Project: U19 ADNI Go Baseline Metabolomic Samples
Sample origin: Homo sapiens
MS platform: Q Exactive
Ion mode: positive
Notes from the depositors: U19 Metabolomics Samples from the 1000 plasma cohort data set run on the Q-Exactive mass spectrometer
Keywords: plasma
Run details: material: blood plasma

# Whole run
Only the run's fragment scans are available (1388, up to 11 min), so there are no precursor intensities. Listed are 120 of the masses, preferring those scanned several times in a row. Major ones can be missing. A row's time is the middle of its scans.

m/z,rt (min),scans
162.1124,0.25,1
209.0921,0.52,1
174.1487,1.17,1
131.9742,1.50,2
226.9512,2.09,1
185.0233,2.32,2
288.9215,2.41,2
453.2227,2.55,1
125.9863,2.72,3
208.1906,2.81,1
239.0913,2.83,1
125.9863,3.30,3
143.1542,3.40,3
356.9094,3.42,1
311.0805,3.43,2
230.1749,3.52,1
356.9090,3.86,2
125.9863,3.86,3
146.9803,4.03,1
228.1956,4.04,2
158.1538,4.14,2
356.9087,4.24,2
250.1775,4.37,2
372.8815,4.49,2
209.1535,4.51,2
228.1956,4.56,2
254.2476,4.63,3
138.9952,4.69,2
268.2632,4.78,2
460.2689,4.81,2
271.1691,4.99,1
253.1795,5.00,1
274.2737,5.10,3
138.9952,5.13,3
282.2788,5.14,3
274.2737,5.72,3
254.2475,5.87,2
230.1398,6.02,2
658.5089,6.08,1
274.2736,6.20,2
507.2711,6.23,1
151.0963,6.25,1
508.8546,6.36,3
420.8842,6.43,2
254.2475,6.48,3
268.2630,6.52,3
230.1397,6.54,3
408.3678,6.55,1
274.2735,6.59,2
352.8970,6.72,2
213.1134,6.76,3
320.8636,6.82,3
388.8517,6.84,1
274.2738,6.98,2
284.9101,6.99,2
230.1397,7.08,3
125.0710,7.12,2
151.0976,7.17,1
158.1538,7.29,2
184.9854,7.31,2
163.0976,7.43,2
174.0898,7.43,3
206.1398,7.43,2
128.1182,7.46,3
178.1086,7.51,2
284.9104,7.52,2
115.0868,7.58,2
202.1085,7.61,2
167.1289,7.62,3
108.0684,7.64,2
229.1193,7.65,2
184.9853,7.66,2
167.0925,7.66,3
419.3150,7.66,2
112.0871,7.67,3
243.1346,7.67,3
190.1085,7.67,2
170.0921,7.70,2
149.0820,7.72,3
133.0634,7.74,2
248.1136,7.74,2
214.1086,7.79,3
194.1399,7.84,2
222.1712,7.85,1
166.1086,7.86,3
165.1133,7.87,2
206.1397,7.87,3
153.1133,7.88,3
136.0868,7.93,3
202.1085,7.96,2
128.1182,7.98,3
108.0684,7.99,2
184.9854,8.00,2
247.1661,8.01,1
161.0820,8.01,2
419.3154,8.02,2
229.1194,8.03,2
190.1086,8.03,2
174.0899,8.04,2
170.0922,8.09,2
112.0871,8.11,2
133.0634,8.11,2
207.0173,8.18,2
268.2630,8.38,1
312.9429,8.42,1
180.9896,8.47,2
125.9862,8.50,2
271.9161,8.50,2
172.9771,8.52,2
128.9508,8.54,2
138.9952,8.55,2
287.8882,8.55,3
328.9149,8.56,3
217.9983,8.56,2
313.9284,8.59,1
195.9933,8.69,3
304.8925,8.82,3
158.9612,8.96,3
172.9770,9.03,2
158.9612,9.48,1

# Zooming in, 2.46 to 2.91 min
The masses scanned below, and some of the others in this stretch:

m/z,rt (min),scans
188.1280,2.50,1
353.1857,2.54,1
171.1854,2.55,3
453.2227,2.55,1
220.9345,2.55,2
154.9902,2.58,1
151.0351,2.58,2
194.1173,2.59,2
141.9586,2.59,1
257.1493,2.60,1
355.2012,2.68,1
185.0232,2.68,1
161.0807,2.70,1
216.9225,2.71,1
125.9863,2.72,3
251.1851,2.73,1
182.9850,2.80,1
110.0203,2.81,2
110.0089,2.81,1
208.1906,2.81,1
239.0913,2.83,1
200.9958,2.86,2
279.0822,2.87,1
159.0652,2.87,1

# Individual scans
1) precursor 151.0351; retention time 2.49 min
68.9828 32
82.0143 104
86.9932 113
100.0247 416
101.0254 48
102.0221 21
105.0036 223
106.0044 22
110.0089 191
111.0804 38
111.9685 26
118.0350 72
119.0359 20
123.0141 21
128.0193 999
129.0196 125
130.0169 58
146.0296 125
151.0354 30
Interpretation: Likely magnesium adduct ion: MgC5H7N2O2+. (p = 0.79)

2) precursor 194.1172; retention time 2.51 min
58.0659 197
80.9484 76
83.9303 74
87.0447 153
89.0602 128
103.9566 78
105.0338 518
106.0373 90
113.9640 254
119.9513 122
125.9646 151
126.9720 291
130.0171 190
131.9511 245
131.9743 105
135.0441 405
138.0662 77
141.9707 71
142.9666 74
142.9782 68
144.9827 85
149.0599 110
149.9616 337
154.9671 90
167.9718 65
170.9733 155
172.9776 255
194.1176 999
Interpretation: Ion formula probably C11H16NO2+. A better scan would help confirm this.

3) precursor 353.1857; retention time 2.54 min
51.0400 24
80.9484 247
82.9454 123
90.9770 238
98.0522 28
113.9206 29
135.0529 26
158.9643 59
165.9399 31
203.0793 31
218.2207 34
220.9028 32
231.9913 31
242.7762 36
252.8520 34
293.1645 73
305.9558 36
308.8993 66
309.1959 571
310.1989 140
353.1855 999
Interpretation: Ion C21H25N2O3+, likely [M+H]+ of C21H24N2O3; structure open.

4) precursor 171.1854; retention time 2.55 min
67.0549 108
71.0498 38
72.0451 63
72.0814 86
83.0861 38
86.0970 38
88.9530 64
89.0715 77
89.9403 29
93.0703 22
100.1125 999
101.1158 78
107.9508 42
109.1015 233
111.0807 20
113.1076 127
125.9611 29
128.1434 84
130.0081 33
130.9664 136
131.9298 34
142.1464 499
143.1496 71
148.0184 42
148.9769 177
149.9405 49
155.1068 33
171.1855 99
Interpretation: Ion C10H23N2+, likely [M+H]+ of C10H22N2; structure open. (p = 0.87).
Peak formulas, by exact mass: m/z 171.1855 C10H23N2+ (precursor) | m/z 128.1434 C8H18N+ (loss of C2H5N) | m/z 113.1076 C6H13N2+ (loss of C4H10) | m/z 100.1125 C6H14N+ (loss of C4H9N) | m/z 72.0814 C4H10N+ (loss of C6H13N) | m/z 67.0549 C5H7+
Chance of each structure for C10H22N2 [M+H]+: N,N,N',N'-tetraethylethene-1,2-diamine, CCN(C=CN(CC)CC)CC, p=0.17 | not listed, p=0.83

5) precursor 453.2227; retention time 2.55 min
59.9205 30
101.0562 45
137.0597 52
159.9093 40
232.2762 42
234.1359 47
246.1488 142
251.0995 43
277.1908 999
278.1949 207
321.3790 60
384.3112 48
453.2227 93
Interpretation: Ion C22H33N2O8+, likely [M+H]+ of C22H32N2O8; structure open. (p = 0.78).
Peak formulas, by exact mass: m/z 453.2227 C22H33N2O8+ (precursor) | m/z 277.1908 C16H25N2O2+ | m/z 246.1488 C15H20NO2+ | m/z 137.0597 C8H9O2+
Chance of each structure for C22H32N2O8 [M+H]+: CNCCCC(C#N)(c1ccc(OC2OC(C(=O)O)C(O)C(O)C2O)c(OC)c1)C(C)C (in silico), p=0.14 | CNCCCC(C#N)(c1ccc(OC)c(OC2OC(C(=O)O)C(O)C(O)C2O)c1)C(C)C (in silico), p=0.03 | not listed, p=0.83

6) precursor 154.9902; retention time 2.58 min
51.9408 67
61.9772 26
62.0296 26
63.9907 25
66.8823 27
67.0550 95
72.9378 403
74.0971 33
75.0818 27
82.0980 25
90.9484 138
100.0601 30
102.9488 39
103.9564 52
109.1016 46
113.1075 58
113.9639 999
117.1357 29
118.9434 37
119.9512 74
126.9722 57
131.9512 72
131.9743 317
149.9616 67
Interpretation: Likely inorganic or metal-containing ion. (p = 0.80)

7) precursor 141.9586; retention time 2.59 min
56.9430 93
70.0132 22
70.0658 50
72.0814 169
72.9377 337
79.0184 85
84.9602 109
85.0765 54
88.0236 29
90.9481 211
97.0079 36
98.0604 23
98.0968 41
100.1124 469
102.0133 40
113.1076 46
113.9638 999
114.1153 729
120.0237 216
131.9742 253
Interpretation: Likely inorganic or metal-containing ion. (p = 0.80)

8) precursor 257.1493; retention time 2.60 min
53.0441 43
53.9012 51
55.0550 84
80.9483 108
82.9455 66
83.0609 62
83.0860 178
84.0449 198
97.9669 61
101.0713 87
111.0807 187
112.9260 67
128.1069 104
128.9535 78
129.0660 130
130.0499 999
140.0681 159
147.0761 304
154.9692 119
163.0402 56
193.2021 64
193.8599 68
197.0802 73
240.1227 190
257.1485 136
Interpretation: Ion C12H21N2O4+, likely [M+H]+ of C12H20N2O4; structure open. (p = 0.71).
Peak formulas, by exact mass: m/z 257.1485 C12H21N2O4+ (precursor) | m/z 240.1227 C12H18NO4+ (loss of NH3) | m/z 197.0802 C10H13O4+ (loss of C2H8N2) | m/z 147.0761 C5H11N2O3+ | m/z 130.0499 C5H8NO3+ | m/z 129.0660 C5H9N2O2+ | m/z 128.1069 C7H14NO+ | m/z 111.0807 C7H11O+ | m/z 101.0713 C4H9N2O+ | m/z 84.0449 C4H6NO+ | m/z 83.0860 C6H11+ | m/z 83.0609 C4H7N2+ | m/z 55.0550 C4H7+
Chance of each structure for C12H20N2O4 [M+H]+: N(2)-[(2E)-3-methylhex-2-enoyl]-glutamine, CCCC(C)=CC(=O)NC(CCC(N)=O)C(=O)O, p=0.17 | 5-amino-2-(hept-2-enoylamino)-5-oxopentanoic acid, CCCCC=CC(=O)NC(CCC(N)=O)C(=O)O (in silico), p=0.06 | not listed, p=0.77

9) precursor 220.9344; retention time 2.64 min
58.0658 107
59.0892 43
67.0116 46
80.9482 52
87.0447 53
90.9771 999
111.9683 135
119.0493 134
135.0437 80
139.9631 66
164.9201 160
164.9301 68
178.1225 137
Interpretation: Likely inorganic or metal-containing ion. (p = 0.80)

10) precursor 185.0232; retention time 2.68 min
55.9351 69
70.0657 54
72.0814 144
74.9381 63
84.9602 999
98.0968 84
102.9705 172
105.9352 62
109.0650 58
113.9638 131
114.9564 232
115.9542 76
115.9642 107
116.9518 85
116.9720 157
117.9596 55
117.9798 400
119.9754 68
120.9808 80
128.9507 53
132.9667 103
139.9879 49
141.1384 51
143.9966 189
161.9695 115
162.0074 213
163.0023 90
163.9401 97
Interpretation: Likely inorganic or metal-containing ion. (p = 0.80)

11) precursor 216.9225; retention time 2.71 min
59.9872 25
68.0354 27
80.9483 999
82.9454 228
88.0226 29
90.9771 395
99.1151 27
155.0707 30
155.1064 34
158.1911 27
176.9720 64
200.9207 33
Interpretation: Likely salt cluster ion: C2O2ClF3Na3+. (p = 0.97)

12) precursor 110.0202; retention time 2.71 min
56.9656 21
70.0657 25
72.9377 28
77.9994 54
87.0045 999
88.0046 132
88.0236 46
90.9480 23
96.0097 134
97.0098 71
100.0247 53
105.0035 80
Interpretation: Likely inorganic or metal-containing ion. (p = 0.91)

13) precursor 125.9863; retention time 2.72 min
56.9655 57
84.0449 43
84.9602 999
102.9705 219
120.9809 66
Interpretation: Likely calcium adduct ion: CaC3H4NO2+. (p = 0.65)

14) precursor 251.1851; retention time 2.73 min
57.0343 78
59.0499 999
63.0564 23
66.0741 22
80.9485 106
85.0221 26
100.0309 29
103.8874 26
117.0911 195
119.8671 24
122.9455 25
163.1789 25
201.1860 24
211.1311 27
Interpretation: [M+H]+ of C12H26O5; best candidate, uncertain: Tetrapropylene glycol, CC(O)COC(C)COC(C)COC(C)CO. (p = 0.51). Likely class: Organooxygen compounds.
Peak formulas, by exact mass: m/z 117.0911 C6H13O2+ | m/z 59.0499 C3H7O+ | m/z 57.0343 C3H5O+
Chance of each structure for C12H26O5 [M+H]+: Tetrapropylene glycol, CC(O)COC(C)COC(C)COC(C)CO, p=0.51 | CC(O)COC(C)COCC(C)OCC(C)O, p=0.06 | 1-[2-[2-(2-hydroxypropoxy)propoxy]propoxy]propan-2-ol, CC(O)COCC(C)OCC(C)OCC(C)O, p=0.05 | CC(O)COCC(C)OC(C)COCC(C)O, p=0.05 | 3-[3-[3-(3-hydroxypropoxy)propoxy]propoxy]propan-1-ol, OCCCOCCCOCCCOCCCO, p=0.05 | not listed, p=0.28

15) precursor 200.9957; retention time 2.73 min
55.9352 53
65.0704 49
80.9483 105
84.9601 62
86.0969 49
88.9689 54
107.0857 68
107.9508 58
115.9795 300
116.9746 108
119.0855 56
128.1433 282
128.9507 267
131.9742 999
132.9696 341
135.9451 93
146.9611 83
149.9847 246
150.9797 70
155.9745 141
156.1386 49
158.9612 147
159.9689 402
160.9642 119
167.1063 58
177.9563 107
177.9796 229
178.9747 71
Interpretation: Likely inorganic or metal-containing ion. (p = 0.80)

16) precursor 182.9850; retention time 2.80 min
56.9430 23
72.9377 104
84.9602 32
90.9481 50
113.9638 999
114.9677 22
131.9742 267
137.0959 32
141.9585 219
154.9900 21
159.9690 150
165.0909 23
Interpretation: Likely inorganic or metal-containing ion. (p = 0.80)

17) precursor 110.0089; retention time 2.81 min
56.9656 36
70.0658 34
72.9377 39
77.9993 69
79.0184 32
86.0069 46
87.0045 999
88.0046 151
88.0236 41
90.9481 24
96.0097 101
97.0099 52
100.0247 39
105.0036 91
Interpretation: Likely magnesium adduct ion: MgC3H4NO2+. (p = 0.94)

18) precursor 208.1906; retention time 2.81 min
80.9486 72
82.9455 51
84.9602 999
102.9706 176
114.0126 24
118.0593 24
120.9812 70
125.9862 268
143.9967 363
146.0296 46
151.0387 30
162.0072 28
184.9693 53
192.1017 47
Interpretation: Ion formula probably C10H26NO3+. This spectrum alone may not be enough to confirm it. Much of the strong signal is not assigned to this ion.

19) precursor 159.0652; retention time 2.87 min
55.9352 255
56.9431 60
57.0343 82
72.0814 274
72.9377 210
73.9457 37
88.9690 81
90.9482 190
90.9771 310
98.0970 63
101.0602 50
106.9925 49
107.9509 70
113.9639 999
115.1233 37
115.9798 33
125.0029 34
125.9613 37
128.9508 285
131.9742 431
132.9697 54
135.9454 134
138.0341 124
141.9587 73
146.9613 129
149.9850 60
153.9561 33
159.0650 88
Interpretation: Ion formula probably C7H11O4+. Possibly formed in the source. Much of the strong signal is not assigned to this ion.

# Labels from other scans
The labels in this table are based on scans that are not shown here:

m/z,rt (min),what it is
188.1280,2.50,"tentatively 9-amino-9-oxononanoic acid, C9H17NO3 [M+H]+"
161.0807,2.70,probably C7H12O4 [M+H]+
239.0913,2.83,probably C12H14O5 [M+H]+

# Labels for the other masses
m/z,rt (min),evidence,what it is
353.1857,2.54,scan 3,probably C21H24N2O3 [M+H]+
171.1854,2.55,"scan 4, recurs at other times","probably C10H22N2 [M+H]+ (perhaps background, or a peak's tail)"
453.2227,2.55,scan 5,probably C22H32N2O8 [M+H]+
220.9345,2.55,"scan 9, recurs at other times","probably an inorganic or metal-containing ion (perhaps background, or a peak's tail)"
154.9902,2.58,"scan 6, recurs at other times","probably an inorganic or metal-containing ion (perhaps background, or a peak's tail)"
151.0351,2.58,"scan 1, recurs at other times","probably a magnesium adduct ion (perhaps background, or a peak's tail)"
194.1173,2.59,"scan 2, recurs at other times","tentatively C11H16NO2+ (perhaps background, or a peak's tail)"
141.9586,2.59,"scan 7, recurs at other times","probably an inorganic or metal-containing ion (perhaps background, or a peak's tail)"
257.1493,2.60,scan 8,probably C12H20N2O4 [M+H]+
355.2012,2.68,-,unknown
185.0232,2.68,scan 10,probably an inorganic or metal-containing ion
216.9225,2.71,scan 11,probably a salt cluster ion
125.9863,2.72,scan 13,probably a calcium adduct ion
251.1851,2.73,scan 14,"tentatively Tetrapropylene glycol, C12H26O5 [M+H]+, usually a lab contaminant"
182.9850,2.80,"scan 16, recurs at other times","probably an inorganic or metal-containing ion (perhaps background, or a peak's tail)"
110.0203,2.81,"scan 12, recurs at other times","probably an inorganic or metal-containing ion (perhaps background, or a peak's tail)"
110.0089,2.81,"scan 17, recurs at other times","probably a magnesium adduct ion (perhaps background, or a peak's tail)"
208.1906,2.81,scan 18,tentatively C10H26NO3+ (the spectrum may be mixed)
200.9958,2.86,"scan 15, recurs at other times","probably an inorganic or metal-containing ion (perhaps background, or a peak's tail)"
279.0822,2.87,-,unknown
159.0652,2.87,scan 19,tentatively C7H11O4+ (the spectrum may be mixed)